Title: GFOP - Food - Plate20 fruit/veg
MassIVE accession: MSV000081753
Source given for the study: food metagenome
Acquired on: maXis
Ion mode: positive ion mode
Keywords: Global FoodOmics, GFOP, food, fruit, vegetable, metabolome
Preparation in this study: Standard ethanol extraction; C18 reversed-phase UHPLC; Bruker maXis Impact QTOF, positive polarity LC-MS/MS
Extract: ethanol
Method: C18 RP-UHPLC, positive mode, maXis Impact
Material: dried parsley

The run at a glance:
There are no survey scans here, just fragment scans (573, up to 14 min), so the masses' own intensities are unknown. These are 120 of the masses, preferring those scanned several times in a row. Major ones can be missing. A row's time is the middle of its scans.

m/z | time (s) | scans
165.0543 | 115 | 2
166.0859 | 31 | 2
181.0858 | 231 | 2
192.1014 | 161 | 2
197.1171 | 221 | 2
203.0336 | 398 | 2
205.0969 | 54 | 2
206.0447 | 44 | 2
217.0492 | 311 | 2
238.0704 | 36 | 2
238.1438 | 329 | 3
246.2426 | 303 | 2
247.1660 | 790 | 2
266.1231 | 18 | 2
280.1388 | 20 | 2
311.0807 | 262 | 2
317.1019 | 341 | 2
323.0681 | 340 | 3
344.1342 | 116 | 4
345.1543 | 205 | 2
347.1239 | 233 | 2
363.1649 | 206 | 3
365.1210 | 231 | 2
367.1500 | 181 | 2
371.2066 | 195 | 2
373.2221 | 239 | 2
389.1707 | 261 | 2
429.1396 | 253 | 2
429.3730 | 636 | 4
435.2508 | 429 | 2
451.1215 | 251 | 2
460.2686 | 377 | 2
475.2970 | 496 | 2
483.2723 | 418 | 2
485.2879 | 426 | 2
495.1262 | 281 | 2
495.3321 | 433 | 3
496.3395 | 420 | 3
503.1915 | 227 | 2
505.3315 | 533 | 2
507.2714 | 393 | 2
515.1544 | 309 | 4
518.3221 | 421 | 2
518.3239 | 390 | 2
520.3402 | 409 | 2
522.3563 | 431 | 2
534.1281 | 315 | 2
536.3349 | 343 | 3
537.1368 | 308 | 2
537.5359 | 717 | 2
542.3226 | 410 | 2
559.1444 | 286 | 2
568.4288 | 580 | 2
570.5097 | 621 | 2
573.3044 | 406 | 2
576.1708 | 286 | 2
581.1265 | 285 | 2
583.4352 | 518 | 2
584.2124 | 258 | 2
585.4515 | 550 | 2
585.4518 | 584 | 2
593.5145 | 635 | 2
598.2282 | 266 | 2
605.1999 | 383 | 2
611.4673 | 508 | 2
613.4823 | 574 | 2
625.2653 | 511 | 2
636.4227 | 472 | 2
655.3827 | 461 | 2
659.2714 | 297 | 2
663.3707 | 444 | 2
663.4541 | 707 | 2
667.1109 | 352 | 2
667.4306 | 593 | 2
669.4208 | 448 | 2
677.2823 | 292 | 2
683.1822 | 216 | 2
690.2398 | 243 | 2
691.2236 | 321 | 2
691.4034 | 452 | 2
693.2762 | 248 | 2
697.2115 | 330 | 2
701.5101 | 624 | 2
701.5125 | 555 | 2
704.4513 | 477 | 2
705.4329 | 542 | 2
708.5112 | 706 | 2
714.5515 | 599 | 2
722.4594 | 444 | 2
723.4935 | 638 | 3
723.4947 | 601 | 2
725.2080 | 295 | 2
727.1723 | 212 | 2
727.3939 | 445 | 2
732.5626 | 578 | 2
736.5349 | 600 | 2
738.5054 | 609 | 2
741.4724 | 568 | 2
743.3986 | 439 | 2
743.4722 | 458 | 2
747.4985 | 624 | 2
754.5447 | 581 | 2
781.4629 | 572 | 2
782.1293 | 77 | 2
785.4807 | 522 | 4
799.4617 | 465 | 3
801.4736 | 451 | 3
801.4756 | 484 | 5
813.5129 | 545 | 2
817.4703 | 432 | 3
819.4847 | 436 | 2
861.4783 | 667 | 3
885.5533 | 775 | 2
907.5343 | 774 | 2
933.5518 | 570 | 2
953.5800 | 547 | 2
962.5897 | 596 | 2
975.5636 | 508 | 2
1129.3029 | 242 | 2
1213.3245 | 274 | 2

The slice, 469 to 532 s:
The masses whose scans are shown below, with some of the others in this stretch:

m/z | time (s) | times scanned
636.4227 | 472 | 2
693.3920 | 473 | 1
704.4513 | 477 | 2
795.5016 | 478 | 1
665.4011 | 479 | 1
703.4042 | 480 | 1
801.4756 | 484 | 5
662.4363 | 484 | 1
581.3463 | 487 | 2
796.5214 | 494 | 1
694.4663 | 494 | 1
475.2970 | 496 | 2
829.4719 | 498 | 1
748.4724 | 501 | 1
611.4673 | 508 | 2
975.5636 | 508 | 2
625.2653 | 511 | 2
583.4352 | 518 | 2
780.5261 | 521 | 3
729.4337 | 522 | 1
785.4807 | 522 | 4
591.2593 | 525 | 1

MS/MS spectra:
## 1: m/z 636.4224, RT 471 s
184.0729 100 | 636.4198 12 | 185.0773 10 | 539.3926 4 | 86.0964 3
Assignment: Likely formula C32H62NO9P ([M+H]+, ion C32H63NO9P+). Class: Glycerophospholipids.
Annotated peaks: m/z 184.0729 C5H15NO4P+; m/z 636.4198 C32H63NO9P+ precursor

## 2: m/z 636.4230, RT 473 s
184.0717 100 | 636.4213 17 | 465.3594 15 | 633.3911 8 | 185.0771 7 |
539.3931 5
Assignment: Tentative composition C32H63NO9P+. Class: Glycerophospholipids.
Annotated peaks: m/z 636.4213 C32H63NO9P+ precursor

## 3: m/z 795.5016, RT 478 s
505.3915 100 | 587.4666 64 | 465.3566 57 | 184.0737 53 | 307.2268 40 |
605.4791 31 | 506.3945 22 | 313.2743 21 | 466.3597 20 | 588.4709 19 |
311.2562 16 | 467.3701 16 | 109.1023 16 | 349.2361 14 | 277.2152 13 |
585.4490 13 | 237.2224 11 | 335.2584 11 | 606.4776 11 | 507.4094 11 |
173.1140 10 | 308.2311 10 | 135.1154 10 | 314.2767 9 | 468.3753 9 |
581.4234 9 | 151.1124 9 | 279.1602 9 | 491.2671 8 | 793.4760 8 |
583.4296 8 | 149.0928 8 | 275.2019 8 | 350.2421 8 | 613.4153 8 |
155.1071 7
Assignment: Small ions: 155.1071 C9H15O2+. No confident formula. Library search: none.

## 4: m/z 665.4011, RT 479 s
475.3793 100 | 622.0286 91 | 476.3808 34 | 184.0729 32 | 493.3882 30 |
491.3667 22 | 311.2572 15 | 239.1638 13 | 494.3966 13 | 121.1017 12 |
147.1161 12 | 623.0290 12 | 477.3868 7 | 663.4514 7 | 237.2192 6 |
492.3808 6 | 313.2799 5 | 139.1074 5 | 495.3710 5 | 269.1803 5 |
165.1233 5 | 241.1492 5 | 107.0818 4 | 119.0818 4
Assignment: Small ions: 147.1161 C11H15+, 121.1017 C9H13+. No confident formula. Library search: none.

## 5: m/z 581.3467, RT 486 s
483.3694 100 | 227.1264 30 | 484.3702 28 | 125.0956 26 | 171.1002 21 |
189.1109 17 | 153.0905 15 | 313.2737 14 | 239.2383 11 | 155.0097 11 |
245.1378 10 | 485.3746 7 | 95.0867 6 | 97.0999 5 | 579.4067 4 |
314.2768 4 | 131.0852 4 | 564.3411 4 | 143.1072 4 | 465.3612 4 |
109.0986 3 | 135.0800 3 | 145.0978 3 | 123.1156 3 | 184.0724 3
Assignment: A weak lead: PA 25:1;O2, C28H53O10P, [M+H]+.
Annotated peaks: m/z 125.0956 C8H13O+; m/z 131.0852 C10H11+; m/z 153.0905 C9H13O2+; m/z 155.0097 C3H8O5P+; m/z 189.1109 C9H17O4+; m/z 227.1264 C12H19O4+; m/z 245.1378 C12H21O5+; m/z 313.2737 C19H37O3+; m/z 483.3694 C28H51O6+

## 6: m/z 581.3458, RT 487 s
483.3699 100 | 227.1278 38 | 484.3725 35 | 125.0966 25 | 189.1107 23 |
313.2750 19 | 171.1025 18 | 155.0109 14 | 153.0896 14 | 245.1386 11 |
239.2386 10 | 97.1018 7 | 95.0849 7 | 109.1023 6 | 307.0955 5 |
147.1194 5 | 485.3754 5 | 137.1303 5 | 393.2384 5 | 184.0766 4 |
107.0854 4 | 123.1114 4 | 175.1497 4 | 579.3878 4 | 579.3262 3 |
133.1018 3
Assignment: Composition C28H54O10P+; not identified further.

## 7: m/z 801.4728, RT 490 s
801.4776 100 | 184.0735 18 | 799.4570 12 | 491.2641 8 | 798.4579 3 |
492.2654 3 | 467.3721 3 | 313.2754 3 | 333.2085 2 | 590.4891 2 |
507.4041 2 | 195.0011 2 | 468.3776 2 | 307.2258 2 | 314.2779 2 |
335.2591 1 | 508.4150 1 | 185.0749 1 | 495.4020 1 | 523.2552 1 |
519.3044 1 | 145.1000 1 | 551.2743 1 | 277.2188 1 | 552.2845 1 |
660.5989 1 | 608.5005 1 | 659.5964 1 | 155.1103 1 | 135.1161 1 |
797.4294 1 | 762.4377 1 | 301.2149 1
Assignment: Small ions: 145.1000 C11H13+, 135.1161 C10H15+. No confident formula. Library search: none.

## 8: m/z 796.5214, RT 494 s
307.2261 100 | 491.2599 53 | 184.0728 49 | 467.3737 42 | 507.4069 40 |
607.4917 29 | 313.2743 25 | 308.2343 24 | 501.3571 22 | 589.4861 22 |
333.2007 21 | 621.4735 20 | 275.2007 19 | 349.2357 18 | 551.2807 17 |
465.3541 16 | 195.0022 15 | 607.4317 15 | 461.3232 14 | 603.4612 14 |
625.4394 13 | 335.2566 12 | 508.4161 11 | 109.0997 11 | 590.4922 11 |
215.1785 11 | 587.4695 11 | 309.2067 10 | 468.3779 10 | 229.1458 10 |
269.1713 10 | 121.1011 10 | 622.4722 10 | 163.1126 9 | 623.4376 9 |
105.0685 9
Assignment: Small ions: 121.1011 C9H13+. No confident formula. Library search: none.

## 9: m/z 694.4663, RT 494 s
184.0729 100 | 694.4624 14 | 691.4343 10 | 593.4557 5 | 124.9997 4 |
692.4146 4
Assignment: Composition C35H69NO10P+; not identified further. Class: Glycerophospholipids.
Annotated peaks: m/z 124.9997 C2H6O4P+; m/z 184.0729 C5H15NO4P+; m/z 593.4557 C32H66O7P+; m/z 694.4624 C35H69NO10P+ precursor

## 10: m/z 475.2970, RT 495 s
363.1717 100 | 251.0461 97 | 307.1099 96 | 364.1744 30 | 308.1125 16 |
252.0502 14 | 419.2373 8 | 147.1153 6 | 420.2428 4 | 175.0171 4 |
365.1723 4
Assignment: Likely formula C28H43O4P ([M+H]+, ion C28H44O4P+). Class: Organic phosphoric acids and derivatives.
Annotated peaks: m/z 251.0461 C12H12O4P+; m/z 307.1099 C16H20O4P+; m/z 363.1717 C20H28O4P+

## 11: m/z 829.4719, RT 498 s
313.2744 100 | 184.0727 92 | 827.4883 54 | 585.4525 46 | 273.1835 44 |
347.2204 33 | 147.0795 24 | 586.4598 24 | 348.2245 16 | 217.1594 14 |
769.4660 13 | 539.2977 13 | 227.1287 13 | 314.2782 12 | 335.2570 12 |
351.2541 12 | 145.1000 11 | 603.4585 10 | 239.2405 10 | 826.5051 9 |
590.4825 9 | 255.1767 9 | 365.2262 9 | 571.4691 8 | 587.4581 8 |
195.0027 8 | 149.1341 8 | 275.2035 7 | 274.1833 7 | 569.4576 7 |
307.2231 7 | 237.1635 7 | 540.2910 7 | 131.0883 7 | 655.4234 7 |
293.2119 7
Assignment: Small ions: 145.1000 C11H13+. No confident formula. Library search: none.

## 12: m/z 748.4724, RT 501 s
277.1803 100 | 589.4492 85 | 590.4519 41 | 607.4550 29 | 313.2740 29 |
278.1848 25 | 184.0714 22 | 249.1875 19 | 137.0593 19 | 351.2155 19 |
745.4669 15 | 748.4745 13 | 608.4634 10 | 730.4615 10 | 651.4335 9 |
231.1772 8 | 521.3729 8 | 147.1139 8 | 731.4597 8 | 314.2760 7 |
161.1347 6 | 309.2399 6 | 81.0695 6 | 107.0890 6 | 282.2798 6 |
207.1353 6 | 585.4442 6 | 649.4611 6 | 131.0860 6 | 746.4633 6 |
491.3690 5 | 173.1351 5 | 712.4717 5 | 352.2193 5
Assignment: Tentative composition C38H71NO11P+.
Annotated peaks: m/z 81.0695 C6H9+; m/z 131.0860 C10H11+; m/z 137.0593 C8H9O2+; m/z 277.1803 C17H25O3+; m/z 282.2798 C18H36NO+; m/z 313.2740 C19H37O3+; m/z 351.2155 C20H31O5+; m/z 521.3729 C31H54O4P+; m/z 585.4442 C37H62O3P+; m/z 607.4550 C36H63O7+; m/z 608.4634 C32H67NO7P+; m/z 730.4615 C38H69NO10P+; m/z 748.4745 C38H71NO11P+ precursor

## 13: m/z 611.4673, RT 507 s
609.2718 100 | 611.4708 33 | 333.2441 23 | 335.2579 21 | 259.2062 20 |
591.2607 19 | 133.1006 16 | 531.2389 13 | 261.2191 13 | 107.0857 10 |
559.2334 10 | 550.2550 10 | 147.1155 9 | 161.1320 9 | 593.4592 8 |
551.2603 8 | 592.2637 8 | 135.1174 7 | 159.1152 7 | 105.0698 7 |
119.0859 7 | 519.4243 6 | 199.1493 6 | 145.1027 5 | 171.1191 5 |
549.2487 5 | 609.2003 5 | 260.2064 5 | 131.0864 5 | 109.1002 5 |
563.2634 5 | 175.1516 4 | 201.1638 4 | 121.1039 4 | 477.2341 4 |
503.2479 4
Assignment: Composition C39H63O5+; not identified further. A better scan would help confirm this.

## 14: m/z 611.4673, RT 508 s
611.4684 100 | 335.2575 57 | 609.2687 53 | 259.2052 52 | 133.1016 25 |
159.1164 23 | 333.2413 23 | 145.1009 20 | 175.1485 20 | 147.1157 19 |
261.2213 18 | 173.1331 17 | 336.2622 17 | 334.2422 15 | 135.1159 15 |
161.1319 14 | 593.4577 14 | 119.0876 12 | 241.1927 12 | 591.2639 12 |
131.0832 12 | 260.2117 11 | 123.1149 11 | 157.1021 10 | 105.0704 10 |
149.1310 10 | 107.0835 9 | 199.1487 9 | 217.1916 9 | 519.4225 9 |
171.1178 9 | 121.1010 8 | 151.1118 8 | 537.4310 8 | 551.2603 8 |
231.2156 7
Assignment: Composition C39H63O5+; not identified further.
Annotated peaks: m/z 105.0704 C8H9+; m/z 121.1010 C9H13+; m/z 133.1016 C10H13+; m/z 135.1159 C10H15+; m/z 145.1009 C11H13+; m/z 147.1157 C11H15+; m/z 151.1118 C10H15O+; m/z 159.1164 C12H15+; m/z 161.1319 C12H17+; m/z 175.1485 C13H19+; m/z 199.1487 C15H19+; m/z 259.2052 C18H27O+; m/z 260.2117 C18H28O+•; m/z 261.2213 C18H29O+; m/z 333.2413 C21H33O3+; m/z 335.2575 C21H35O3+; m/z 537.4310 C36H57O3+; m/z 593.4577 C39H61O4+; m/z 611.4684 C39H63O5+ precursor

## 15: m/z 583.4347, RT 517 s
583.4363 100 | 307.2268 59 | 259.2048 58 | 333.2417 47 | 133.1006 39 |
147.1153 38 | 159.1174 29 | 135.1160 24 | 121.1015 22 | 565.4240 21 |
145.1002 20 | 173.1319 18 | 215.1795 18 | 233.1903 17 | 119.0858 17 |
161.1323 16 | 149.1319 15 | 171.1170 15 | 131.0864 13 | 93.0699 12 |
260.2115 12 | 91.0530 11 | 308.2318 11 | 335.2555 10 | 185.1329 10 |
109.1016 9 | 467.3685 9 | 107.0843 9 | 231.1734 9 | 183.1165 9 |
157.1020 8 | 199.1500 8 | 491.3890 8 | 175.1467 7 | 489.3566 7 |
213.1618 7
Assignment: Neutral losses: H2O to 565.4240. Tentative formulas, best first: C37H59O5+, score 0.88. If C37H59O5+: fragment formulas: 565.4240 C37H57O4+, 491.3890 C34H51O2+, 489.3566 C30H49O5+, 467.3685 C35H47+, 335.2555 C21H35O3+, 333.2417 C21H33O3+, 307.2268 C19H31O3+, 259.2048 C18H27O+, 233.1903 C16H25O+, 231.1734 C16H23O+, 215.1795 C16H23+, 185.1329 C14H17+, 183.1165 C14H15+, 173.1319 C13H17+, 171.1170 C13H15+, 161.1323 C12H17+, 159.1174 C12H15+, 149.1319 C11H17+, 145.1002 C11H13+, 135.1160 C10H15+, 133.1006 C10H13+, 121.1015 C9H13+, 119.0858 C9H11+, 109.1016 C8H13+, 107.0843 C8H11+, 93.0699 C7H9+. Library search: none. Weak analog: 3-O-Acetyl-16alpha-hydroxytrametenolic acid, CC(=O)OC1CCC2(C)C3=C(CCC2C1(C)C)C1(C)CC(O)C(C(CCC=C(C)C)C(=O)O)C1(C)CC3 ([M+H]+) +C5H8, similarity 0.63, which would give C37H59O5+.

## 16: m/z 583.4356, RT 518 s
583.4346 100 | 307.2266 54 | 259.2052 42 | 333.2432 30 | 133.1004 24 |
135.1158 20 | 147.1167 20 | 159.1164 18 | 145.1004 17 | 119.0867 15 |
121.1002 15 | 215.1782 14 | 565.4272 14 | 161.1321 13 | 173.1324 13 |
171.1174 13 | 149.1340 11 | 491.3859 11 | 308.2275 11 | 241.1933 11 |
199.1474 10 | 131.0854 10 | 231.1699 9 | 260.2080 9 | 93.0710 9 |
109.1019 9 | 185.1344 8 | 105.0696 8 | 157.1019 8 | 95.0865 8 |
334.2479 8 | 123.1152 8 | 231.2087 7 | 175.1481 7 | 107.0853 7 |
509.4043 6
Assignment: Level 4: C37H59O5+.
Annotated peaks: m/z 105.0696 C8H9+; m/z 107.0853 C8H11+; m/z 109.1019 C8H13+; m/z 121.1002 C9H13+; m/z 131.0854 C10H11+; m/z 133.1004 C10H13+; m/z 135.1158 C10H15+; m/z 145.1004 C11H13+; m/z 147.1167 C11H15+; m/z 159.1164 C12H15+; m/z 161.1321 C12H17+; m/z 171.1174 C13H15+; m/z 173.1324 C13H17+; m/z 175.1481 C13H19+; m/z 199.1474 C15H19+; m/z 215.1782 C16H23+; m/z 241.1933 C18H25+; m/z 259.2052 C18H27O+; m/z 307.2266 C19H31O3+; m/z 333.2432 C21H33O3+; m/z 491.3859 C34H51O2+; m/z 565.4272 C37H57O4+; m/z 583.4346 C37H59O5+ precursor

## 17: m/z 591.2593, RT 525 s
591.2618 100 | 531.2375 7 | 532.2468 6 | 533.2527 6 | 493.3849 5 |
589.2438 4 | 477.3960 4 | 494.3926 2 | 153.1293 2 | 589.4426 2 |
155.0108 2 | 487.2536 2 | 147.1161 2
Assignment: Neutral losses: C2H4O2 to 531.2375. Small ions: 147.1161 C11H15+. Tentative formulas, best first: C25H44NaO14+, score 0.23. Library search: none.

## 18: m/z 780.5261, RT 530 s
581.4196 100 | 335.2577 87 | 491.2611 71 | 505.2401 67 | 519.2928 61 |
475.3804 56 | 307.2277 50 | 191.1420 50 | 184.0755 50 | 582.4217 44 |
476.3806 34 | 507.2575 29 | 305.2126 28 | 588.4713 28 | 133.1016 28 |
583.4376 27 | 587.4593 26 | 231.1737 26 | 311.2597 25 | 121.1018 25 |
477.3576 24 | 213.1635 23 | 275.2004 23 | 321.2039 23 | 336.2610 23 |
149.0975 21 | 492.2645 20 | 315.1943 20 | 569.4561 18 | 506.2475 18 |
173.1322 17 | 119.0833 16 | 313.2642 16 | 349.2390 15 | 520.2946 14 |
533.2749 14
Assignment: Small ions: 173.1322 C13H17+, 133.1016 C10H13+, 121.1018 C9H13+. No confident formula. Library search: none.

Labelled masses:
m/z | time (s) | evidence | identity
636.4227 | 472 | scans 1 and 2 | probably C32H62NO9P [M+H]+
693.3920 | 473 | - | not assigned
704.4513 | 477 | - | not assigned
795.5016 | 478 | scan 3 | not assigned
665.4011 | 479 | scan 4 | not assigned
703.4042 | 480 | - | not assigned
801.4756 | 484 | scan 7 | not assigned
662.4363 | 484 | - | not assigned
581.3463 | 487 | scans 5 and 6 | tentatively PA 25:1;O2, C28H53O10P [M+H]+
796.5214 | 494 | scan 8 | not assigned
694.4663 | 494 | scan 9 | C35H69NO10P+
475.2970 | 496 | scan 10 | probably C28H43O4P [M+H]+
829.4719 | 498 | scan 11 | not assigned
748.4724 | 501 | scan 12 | tentatively C38H71NO11P+
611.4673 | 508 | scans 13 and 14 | probably C39H63O5+
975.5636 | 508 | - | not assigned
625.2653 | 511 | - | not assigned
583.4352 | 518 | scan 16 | C37H59O5+
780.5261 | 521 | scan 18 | not assigned
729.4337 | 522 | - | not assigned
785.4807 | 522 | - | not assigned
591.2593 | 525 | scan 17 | not assigned